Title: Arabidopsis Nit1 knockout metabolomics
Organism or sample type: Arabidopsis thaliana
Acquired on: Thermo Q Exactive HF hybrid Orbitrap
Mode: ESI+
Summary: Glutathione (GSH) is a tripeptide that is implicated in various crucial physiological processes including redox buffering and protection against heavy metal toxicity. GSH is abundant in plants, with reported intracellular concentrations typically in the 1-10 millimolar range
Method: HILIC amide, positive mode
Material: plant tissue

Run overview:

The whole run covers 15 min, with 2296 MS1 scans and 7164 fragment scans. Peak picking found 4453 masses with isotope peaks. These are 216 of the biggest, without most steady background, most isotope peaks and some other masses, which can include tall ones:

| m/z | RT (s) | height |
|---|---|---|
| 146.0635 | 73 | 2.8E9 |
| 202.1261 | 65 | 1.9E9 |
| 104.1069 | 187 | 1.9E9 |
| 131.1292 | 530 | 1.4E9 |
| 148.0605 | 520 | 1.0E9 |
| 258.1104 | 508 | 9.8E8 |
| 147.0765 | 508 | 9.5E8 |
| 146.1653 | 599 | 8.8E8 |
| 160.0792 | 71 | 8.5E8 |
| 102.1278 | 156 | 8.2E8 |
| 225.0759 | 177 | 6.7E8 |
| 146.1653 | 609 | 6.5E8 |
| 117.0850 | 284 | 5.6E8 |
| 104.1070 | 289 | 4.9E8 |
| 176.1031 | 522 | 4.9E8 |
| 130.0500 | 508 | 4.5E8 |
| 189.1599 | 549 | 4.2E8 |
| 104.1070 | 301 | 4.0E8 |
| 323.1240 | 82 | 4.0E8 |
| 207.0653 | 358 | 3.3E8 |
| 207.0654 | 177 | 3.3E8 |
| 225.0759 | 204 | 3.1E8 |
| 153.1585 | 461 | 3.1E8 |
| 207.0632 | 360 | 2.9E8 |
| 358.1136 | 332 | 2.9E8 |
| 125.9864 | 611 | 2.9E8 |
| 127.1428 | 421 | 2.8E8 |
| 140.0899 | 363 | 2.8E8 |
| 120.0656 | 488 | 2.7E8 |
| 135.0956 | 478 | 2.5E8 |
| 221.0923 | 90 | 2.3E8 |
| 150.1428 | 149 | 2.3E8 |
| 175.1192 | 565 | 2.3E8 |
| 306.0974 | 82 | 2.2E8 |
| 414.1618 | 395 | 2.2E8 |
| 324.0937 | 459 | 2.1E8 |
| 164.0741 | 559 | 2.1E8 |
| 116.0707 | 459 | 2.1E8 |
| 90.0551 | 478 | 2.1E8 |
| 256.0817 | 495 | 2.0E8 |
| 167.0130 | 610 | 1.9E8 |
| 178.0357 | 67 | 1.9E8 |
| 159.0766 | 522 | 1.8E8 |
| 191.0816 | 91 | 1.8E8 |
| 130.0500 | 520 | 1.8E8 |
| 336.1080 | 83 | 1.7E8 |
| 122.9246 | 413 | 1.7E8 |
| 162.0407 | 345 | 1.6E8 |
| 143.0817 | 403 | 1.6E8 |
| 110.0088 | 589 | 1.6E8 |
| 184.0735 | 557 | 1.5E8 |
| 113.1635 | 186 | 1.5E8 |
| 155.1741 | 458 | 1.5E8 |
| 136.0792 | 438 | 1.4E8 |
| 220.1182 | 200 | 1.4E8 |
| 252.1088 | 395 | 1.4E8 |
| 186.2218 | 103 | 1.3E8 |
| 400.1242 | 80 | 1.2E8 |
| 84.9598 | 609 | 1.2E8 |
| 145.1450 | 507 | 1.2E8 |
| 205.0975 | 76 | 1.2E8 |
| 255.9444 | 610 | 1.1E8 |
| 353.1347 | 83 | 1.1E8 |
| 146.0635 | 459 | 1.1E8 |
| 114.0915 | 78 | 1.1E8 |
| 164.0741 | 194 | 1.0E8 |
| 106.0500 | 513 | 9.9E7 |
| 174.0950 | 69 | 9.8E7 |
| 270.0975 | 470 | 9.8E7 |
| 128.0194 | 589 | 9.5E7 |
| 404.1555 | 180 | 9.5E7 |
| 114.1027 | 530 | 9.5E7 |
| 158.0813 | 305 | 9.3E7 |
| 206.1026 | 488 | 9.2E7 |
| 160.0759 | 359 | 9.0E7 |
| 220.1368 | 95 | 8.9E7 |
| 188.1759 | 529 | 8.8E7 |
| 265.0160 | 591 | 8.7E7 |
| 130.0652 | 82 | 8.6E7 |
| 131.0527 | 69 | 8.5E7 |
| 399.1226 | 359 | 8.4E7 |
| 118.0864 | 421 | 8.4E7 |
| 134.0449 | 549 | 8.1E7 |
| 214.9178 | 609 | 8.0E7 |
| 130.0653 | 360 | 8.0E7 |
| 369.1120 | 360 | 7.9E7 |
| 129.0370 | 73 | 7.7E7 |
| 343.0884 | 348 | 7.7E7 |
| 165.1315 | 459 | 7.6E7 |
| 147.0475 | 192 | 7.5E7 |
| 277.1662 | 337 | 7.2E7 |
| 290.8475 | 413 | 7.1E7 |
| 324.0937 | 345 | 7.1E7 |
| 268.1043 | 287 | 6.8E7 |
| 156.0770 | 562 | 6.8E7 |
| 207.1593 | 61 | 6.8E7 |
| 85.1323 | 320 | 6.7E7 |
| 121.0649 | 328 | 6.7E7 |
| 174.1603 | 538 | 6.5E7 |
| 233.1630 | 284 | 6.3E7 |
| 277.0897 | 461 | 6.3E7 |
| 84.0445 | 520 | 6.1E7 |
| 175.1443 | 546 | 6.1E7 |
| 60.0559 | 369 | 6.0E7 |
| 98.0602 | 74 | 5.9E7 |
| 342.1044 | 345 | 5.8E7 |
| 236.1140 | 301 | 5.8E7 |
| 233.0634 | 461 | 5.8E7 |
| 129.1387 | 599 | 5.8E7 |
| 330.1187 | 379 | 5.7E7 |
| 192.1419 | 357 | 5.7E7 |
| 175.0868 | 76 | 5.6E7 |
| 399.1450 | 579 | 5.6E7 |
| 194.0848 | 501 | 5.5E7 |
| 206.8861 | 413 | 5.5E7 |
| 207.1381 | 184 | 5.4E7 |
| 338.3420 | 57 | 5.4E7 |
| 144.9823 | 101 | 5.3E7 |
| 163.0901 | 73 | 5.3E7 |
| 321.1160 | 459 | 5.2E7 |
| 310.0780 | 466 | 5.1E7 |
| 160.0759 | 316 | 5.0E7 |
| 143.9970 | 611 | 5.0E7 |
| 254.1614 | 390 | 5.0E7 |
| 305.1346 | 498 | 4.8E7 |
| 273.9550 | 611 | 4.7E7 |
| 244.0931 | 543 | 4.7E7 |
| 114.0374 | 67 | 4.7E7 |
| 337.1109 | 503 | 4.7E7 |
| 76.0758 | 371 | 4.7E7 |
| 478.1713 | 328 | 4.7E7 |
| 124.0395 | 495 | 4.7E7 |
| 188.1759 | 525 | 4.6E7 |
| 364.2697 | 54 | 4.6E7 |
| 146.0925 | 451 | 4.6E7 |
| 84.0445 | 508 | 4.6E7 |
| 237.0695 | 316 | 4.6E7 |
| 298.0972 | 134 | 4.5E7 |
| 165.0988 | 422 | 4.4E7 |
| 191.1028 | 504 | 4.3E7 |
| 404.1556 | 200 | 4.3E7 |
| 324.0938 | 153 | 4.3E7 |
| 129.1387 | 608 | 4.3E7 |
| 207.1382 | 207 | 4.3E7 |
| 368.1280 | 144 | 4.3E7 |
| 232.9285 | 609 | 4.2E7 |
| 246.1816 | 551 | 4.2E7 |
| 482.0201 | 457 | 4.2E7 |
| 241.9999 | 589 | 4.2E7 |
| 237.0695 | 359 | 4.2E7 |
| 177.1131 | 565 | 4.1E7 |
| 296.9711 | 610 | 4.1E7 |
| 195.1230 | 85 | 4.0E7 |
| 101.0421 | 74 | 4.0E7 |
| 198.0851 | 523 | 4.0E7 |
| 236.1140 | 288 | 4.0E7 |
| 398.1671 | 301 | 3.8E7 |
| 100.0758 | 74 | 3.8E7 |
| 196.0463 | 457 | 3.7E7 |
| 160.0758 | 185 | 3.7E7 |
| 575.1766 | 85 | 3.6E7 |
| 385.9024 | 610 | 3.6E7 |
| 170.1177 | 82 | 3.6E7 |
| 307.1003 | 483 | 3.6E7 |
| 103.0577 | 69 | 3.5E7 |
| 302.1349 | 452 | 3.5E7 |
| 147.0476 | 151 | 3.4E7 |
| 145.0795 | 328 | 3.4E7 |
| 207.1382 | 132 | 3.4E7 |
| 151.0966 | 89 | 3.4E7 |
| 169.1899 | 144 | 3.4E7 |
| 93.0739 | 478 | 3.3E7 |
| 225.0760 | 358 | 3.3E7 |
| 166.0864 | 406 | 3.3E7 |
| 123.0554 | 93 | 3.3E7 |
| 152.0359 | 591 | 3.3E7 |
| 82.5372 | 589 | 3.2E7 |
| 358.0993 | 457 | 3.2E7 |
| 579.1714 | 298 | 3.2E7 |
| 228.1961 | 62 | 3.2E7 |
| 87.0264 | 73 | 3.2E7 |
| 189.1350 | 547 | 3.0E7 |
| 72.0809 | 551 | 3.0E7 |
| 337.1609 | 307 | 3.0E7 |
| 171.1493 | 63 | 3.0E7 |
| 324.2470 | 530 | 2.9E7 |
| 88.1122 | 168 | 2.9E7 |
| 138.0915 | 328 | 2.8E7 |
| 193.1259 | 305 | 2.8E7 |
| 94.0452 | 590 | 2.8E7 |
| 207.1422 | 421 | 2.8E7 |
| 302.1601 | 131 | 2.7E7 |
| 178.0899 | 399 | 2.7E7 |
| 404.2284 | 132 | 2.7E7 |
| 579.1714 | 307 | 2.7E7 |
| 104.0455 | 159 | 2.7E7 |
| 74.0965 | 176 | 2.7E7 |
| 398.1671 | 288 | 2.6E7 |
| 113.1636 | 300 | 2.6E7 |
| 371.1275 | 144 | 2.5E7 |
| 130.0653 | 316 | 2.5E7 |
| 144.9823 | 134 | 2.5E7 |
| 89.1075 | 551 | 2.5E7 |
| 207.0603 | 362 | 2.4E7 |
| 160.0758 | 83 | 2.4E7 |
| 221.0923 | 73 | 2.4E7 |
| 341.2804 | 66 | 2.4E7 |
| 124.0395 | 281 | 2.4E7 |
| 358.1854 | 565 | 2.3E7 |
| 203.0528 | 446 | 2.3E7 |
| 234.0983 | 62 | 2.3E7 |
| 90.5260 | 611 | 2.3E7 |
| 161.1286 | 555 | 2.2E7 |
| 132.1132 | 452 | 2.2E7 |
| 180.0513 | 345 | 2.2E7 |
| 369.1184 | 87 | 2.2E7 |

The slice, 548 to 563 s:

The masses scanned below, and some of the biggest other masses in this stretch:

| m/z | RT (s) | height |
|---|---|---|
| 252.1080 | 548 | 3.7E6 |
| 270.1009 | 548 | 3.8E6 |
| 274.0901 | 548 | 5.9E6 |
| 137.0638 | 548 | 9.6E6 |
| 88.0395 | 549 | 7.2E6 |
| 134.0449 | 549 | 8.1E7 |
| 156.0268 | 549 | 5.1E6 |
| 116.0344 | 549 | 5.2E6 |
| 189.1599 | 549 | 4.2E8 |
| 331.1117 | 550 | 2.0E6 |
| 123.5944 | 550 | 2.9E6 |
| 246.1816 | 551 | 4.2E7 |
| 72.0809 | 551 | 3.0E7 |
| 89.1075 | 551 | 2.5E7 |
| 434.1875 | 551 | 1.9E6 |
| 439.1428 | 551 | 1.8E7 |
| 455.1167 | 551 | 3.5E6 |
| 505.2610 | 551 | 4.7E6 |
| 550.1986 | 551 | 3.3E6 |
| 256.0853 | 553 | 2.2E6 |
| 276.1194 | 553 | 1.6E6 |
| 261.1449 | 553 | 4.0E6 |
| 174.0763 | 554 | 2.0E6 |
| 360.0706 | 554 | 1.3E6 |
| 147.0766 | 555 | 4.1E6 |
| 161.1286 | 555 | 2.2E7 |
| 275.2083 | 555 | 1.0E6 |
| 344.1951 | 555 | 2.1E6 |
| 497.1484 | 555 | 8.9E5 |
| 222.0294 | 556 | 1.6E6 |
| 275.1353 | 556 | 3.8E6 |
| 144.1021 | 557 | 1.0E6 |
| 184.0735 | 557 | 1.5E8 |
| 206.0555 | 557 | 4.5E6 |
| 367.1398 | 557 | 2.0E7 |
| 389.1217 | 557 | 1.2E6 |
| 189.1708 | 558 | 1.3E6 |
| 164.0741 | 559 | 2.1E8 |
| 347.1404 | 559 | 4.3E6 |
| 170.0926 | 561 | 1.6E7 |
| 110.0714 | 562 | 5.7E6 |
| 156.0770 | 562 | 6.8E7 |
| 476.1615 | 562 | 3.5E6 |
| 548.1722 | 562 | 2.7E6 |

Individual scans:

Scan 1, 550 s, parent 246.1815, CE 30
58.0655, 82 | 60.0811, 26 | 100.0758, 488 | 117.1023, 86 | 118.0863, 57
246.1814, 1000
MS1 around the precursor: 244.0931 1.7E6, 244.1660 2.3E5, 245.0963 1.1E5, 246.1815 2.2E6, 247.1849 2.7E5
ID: Likely formula C11H24N3O3 ([M]+, ion C11H24N3O3+). Estimated probability 0.71. Class: Carboxylic acids and derivatives.
Peaks: 246.1814 = C11H24N3O3+ (precursor); 118.0863 = C5H12NO2+; 117.1023 = C5H13N2O+; 100.0758 = C5H10NO+; 60.0811 = C3H10N+; 58.0655 = C3H8N+
Candidates for C11H24N3O3 [M]+, with the chance of each: C[N+](C)(C)CC(=O)NCCCCC(N)C(=O)O, p=22%; C[N+](C)(C)CC(=O)NC(CCCCN)C(=O)O (in silico), p=12%; none of these, p=66%

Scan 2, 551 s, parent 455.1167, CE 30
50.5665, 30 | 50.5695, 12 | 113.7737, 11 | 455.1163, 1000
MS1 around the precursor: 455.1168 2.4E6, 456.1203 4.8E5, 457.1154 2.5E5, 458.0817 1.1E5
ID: Composition C15H28KO13+; not identified further. This ion alone may not settle the call.

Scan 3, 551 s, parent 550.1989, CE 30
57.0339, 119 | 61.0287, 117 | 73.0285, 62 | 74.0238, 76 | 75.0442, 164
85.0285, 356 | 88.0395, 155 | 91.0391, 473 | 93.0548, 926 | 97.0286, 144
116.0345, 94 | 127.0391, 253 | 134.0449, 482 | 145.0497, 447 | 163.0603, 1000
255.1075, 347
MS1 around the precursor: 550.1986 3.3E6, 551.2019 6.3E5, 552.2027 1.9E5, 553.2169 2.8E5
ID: By mass alone: 163.0603 C6H11O5+, 145.0497 C6H9O4+, 127.0391 C6H7O3+, 116.0345 C4H6NO3+, 97.0286 C5H5O2+, 93.0548 C3H9O3+, 91.0391 C3H7O3+, 88.0395 C3H6NO2+, 85.0285 C4H5O2+, 75.0442 C3H7O2+, 74.0238 C2H4NO2+, 73.0285 C3H5O2+, 61.0287 C2H5O2+, 57.0339 C3H5O+.

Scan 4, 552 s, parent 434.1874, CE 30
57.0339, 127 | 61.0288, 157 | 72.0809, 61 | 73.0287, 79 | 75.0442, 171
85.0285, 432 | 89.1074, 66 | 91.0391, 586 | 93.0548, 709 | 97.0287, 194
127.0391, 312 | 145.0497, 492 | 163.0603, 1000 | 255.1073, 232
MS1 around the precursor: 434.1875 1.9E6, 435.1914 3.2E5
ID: Appears at about the same time as scan 2, and the two masses fit one molecule, C15H28O13, as [M+K]+ there and [M+NH4]+ here. That would make the ion C15H32NO13+.
Peaks: 255.1073 = C9H19O8+; 163.0603 = C6H11O5+; 145.0497 = C6H9O4+; 127.0391 = C6H7O3+; 97.0287 = C5H5O2+; 93.0548 = C3H9O3+; 91.0391 = C3H7O3+; 85.0285 = C4H5O2+; 75.0442 = C3H7O2+; 73.0287 = C3H5O2+; 61.0288 = C2H5O2+; 57.0339 = C3H5O+
Candidates for C15H28O13 [M+NH4]+, with the chance of each: OCC(O)COC1OC(COC2OC(CO)C(O)C(O)C2O)C(O)C(O)C1O, p=9%; OCC1OC(OCC(O)COC2OC(CO)C(O)C(O)C2O)C(O)C(O)C1O, p=5%; 2-(D-glucopyranosyloxy)-3-hydroxypropyl D-galactopyranoside, OCC(COC1OC(CO)C(O)C(O)C1O)OC1OC(CO)C(O)C(O)C1O, p=4%; none of these, p=82%

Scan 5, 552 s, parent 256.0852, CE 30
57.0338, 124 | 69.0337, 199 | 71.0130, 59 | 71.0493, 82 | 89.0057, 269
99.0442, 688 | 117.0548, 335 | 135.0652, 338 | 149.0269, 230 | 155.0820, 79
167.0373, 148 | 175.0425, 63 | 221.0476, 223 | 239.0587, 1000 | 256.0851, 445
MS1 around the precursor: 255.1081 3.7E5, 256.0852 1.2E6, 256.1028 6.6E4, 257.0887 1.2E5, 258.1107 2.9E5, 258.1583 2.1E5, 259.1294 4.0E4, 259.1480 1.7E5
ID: Composition C8H18NO6S+; not identified further. Estimated probability 0.99. Class: Carboxylic acids and derivatives.
Peaks: 256.0851 = C8H18NO6S+ (precursor); 239.0587 = C8H15O6S+ (NH3 lost); 221.0476 = C8H13O5S+ (H2O + NH3 lost); 175.0425 = C7H11O3S+; 167.0373 = C5H11O4S+ (C3H7NO2 lost); 149.0269 = C5H9O3S+; 135.0652 = C5H11O4+; 117.0548 = C5H9O3+; 99.0442 = C5H7O2+; 89.0057 = C3H5OS+; 71.0493 = C4H7O+; 71.0130 = C3H3O2+; 69.0337 = C4H5O+; 57.0338 = C3H5O+

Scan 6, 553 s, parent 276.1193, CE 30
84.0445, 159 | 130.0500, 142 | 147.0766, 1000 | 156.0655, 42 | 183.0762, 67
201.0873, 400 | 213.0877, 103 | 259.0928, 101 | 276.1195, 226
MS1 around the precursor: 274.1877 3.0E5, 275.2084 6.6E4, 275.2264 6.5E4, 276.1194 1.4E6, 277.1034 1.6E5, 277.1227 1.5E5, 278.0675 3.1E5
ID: Composition C10H18N3O6+; not identified further. Estimated probability 1.00. Class: Carboxylic acids and derivatives.
Peaks: 276.1195 = C10H18N3O6+ (precursor); 259.0928 = C10H15N2O6+ (NH3 lost); 213.0877 = C9H13N2O4+ (CH5NO2 lost); 201.0873 = C8H13N2O4+ (C2H5NO2 lost); 183.0762 = C8H11N2O3+ (C2H7NO3 lost); 156.0655 = C7H10NO3+; 147.0766 = C5H11N2O3+; 130.0500 = C5H8NO3+; 84.0445 = C4H6NO+

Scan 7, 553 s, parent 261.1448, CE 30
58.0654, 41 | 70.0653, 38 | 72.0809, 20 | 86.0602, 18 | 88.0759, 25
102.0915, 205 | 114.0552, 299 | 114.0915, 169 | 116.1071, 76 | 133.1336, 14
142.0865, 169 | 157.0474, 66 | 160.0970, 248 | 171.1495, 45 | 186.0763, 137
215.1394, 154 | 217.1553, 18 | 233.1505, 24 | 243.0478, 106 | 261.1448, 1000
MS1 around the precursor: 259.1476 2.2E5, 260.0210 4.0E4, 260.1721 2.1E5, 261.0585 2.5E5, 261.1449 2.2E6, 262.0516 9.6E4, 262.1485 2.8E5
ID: Likely formula C11H20N2O5 ([M+H]+, ion C11H21N2O5+). Estimated probability 0.97. Class: Carboxylic acids and derivatives.
Peaks: 261.1448 = C11H21N2O5+ (precursor); 233.1505 = C10H21N2O4+ (CO lost); 217.1553 = C10H21N2O3+ (CO2 lost); 215.1394 = C10H19N2O3+ (CH2O2 lost); 186.0763 = C8H12NO4+ (C3H9NO lost); 171.1495 = C9H19N2O+ (C2H2O4 lost); 160.0970 = C7H14NO3+; 142.0865 = C7H12NO2+; 133.1336 = C6H17N2O+; 116.1071 = C6H14NO+; 114.0915 = C6H12NO+; 114.0552 = C5H8NO2+; 102.0915 = C5H12NO+; 88.0759 = C4H10NO+; 86.0602 = C4H8NO+; 72.0809 = C4H10N+; 70.0653 = C4H8N+; 58.0654 = C3H8N+
Candidates for C11H20N2O5 [M+H]+, with the chance of each: O=C(O)C(CCN1CCC1C(=O)O)NCCCO (in silico), p=16%; none of these, p=84%

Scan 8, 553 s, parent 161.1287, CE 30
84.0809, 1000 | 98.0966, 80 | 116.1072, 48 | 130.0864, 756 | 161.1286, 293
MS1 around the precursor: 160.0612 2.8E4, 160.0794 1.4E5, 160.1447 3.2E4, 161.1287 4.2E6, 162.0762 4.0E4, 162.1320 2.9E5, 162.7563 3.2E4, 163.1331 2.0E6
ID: [M+H]+ of N-Methyllysine (C7H16N2O2); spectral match. C(CCNC)CC(N)C(=O)O. Class: Organic acids and derivatives > Carboxylic acids and derivatives.
Peaks: 161.1286 = C7H17N2O2+ (precursor); 130.0864 = C6H12NO2+ (CH5N lost); 116.1072 = C6H14NO+ (CH3NO lost); 98.0966 = C6H12N+ (CH5NO2 lost); 84.0809 = C5H10N+ (C2H7NO2 lost)

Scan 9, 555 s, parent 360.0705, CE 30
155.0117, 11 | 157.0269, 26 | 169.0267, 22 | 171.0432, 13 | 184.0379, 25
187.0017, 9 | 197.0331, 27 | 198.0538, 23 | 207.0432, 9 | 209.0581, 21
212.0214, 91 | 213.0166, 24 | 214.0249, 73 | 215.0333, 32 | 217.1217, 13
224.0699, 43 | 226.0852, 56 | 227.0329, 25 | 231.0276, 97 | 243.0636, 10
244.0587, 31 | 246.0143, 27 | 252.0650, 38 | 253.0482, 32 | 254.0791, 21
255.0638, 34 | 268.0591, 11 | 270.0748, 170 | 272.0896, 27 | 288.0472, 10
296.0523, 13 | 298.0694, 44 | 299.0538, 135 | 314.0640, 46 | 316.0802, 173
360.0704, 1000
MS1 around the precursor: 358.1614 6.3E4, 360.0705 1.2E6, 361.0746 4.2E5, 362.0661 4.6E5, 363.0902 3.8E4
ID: Neutral losses: CO2 to 316.0802, CH2O2 to 314.0640, C5H7NO3 to 231.0276, C6H8O6 to 184.0379.

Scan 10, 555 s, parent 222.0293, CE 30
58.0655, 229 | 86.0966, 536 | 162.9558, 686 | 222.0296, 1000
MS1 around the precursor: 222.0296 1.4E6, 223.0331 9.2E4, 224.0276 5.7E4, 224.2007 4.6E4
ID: Likely formula C5H14NO4P ([M+K]+, ion C5H14KNO4P+). Estimated probability 0.81.
Peaks: 222.0296 = C5H14KNO4P+ (precursor); 162.9558 = C2H5KO4P+ (C3H9N lost); 86.0966 = C5H12N+; 58.0655 = C3H8N+
Candidates for C5H14NO4P [M+K]+, with the chance of each: Phosphocholine, C[N+](C)(C)CCOP(=O)([O-])O, p=32%; none of these, p=68%

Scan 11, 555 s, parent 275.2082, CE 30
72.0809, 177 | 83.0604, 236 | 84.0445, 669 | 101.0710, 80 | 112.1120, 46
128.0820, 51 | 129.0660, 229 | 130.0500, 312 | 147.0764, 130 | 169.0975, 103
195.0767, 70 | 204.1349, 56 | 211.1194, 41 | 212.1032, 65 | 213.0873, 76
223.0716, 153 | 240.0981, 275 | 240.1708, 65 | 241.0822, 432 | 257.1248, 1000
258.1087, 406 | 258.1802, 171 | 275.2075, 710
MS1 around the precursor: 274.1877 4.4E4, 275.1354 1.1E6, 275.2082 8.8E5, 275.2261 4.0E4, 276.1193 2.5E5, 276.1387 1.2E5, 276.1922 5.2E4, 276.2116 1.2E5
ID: Tentative composition C12H27N4O3+. This ion alone may not settle the call. The spectrum may be mixed.

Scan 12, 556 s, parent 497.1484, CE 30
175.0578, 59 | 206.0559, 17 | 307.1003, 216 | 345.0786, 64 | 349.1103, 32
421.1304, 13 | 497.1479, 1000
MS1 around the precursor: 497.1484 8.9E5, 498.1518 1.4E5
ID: Tentative composition C17H30NaO15+. Estimated probability 0.54.
Peaks: 497.1479 = C17H30NaO15+ (precursor); 349.1103 = C12H22NaO10+; 345.0786 = C12H18NaO10+; 307.1003 = C10H20NaO9+; 175.0578 = C5H12NaO5+

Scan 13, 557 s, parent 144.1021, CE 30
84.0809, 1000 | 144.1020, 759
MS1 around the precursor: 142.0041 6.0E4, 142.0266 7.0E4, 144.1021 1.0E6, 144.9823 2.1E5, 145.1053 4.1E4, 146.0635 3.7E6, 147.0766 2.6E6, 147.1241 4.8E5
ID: Composition C7H14NO2+; not identified further. Estimated probability 0.97.
Peaks: 144.1020 = C7H14NO2+ (precursor); 84.0809 = C5H10N+ (C2H4O2 lost)

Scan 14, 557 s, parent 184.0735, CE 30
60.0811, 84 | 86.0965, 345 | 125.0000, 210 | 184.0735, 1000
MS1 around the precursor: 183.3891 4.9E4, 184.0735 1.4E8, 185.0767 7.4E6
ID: Comes out with scan 10, and the two masses fit one molecule, C5H14NO4P, as [M+K]+ there and [M+H]+ here. The ion is then C5H15NO4P+.
Peaks: 184.0735 = C5H15NO4P+ (precursor); 125.0000 = C2H6O4P+ (C3H9N lost); 86.0965 = C5H12N+ (H3PO4 lost); 60.0811 = C3H10N+

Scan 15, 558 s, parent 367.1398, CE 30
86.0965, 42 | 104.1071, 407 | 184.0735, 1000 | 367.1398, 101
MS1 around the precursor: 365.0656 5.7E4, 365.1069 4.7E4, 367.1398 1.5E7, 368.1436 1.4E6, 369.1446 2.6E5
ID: Appears at about the same time as scan 10, and the two masses fit one molecule, C5H14NO4P, as [M+K]+ there and [2M+H]+ here. So this ion is probably C10H29N2O8P2+.
Peaks: 367.1398 = C10H29N2O8P2+ (precursor); 184.0735 = C5H15NO4P+; 104.1071 = C5H14NO+; 86.0965 = C5H12N+

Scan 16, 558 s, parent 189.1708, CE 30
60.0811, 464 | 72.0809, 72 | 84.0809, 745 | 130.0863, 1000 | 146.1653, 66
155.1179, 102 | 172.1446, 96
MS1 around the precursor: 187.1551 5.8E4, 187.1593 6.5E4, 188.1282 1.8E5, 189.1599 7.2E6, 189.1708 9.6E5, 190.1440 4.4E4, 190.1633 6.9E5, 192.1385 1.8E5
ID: By mass alone: 172.1446 C8H18N3O+, 146.1653 C7H20N3+, 84.0809 C5H10N+, 72.0809 C4H10N+, 60.0811 C3H10N+. The spectrum may be mixed.

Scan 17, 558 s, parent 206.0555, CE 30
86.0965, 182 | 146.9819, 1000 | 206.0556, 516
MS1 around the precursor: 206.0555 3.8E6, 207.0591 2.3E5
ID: Appears at about the same time as scan 10, and together they fit one molecule, C5H14NO4P, as [M+K]+ there and [M+Na]+ here. [M+Na]+ of C5H14NO4P, probably Phosphocholine, C[N+](C)(C)CCOP(=O)([O-])O. Estimated probability 0.89. Class: Organic phosphoric acids and derivatives.
Peaks: 206.0556 = C5H14NNaO4P+ (precursor); 146.9819 = C2H5NaO4P+ (C3H9N lost); 86.0965 = C5H12N+
Candidates for C5H14NO4P [M+Na]+, with the chance of each: Phosphocholine, C[N+](C)(C)CCOP(=O)([O-])O, p=89%; none of these, p=11%

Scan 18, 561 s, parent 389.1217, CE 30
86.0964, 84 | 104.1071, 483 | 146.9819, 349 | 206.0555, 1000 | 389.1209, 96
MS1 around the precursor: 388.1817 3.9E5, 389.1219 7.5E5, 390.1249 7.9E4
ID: Appears at about the same time as scan 17, and together they fit one molecule, C5H14NO4P, as [M+Na]+ there and [2M+Na]+ here. [2M+Na]+ of C5H14NO4P, probably Phosphocholine, C[N+](C)(C)CCOP(=O)([O-])O. Estimated probability 0.82. Class: Organic phosphoric acids and derivatives. This ion alone may not settle the call.
Peaks: 389.1209 = C10H28N2NaO8P2+ (precursor); 206.0555 = C5H14NNaO4P+; 104.1071 = C5H14NO+ choline; 86.0964 = C5H12N+

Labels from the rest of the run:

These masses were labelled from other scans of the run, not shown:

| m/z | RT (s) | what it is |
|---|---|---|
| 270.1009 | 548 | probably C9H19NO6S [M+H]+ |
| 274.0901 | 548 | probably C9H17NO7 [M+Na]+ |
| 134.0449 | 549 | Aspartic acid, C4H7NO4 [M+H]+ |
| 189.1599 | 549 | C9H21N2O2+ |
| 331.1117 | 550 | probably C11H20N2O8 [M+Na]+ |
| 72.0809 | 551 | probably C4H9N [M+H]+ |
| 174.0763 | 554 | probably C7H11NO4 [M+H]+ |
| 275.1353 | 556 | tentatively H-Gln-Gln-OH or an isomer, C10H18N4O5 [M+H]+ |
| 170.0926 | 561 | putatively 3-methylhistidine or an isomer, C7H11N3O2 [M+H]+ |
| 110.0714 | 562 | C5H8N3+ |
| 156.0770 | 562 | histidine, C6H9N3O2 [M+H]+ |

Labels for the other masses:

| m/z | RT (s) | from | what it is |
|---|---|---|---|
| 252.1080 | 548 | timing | probably [M+H]+ of the molecule that gives 274.0901 (C9H17NO7) |
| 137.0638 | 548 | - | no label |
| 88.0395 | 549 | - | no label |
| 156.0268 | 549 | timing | probably [M+Na]+ of the molecule that gives 134.0449 (Aspartic acid) |
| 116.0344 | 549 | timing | probably [M+H-H2O]+ of the molecule that gives 134.0449 (Aspartic acid) |
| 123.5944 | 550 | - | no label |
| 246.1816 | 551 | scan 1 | probably C11H24N3O3 [M]+ |
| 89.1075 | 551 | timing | probably [M+NH4]+ of the molecule that gives 72.0809 (C4H9N) |
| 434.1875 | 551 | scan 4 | probably C15H28O13 [M+NH4]+ |
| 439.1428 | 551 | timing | probably [M+Na]+ of the molecule that gives 434.1875 (C15H28O13) |
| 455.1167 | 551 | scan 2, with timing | probably [M+K]+ of the molecule that gives 434.1875 (C15H28O13) |
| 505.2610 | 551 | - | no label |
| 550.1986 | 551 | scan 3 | no label |
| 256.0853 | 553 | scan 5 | C8H18NO6S+ |
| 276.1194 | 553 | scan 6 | C10H18N3O6+ |
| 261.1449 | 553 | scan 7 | probably C11H20N2O5 [M+H]+ |
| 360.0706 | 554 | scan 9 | no label |
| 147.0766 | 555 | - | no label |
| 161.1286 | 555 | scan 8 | putatively N-Methyllysine, C7H16N2O2 [M+H]+ |
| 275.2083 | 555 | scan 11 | tentatively C12H27N4O3+ (the spectrum may be mixed) |
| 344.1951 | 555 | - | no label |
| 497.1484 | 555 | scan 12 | tentatively C17H30NaO15+ |
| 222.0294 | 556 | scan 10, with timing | probably [M+K]+ of the molecule that gives 206.0555 (likely Phosphocholine) |
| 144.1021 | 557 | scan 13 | C7H14NO2+ |
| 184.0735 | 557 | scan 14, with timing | probably [M+H]+ of the molecule that gives 206.0555 (likely Phosphocholine) |
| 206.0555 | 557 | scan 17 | likely Phosphocholine, C5H14NO4P [M+Na]+ |
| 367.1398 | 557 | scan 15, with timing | probably [2M+H]+ of the molecule that gives 206.0555 (likely Phosphocholine) |
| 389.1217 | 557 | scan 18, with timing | probably [2M+Na]+ of the molecule that gives 206.0555 (likely Phosphocholine) |
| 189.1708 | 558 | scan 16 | no label |
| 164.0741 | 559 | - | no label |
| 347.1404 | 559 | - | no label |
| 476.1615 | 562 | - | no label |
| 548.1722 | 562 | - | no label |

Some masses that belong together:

- At 548 s, 2 masses probably come from one molecule, C9H17NO7: 274.0901 [M+Na]+ and 252.1080 [M+H]+.
- At 549 s, 3 masses probably come from one molecule, Aspartic acid (C4H7NO4): 134.0449 [M+H]+, 156.0268 [M+Na]+ and 116.0344 [M+H-H2O]+.
- At 551 s, 3 masses probably come from one molecule, C15H28O13: 434.1875 [M+NH4]+, 439.1428 [M+Na]+ and 455.1167 [M+K]+.
- At 551 s, 2 masses probably come from one molecule, C4H9N: 72.0809 [M+H]+ and 89.1075 [M+NH4]+.
- At 557 s, 5 masses probably come from one molecule, likely Phosphocholine (C5H14NO4P): 206.0555 [M+Na]+, 184.0735 [M+H]+, 222.0294 [M+K]+, 367.1398 [2M+H]+ and 389.1217 [2M+Na]+.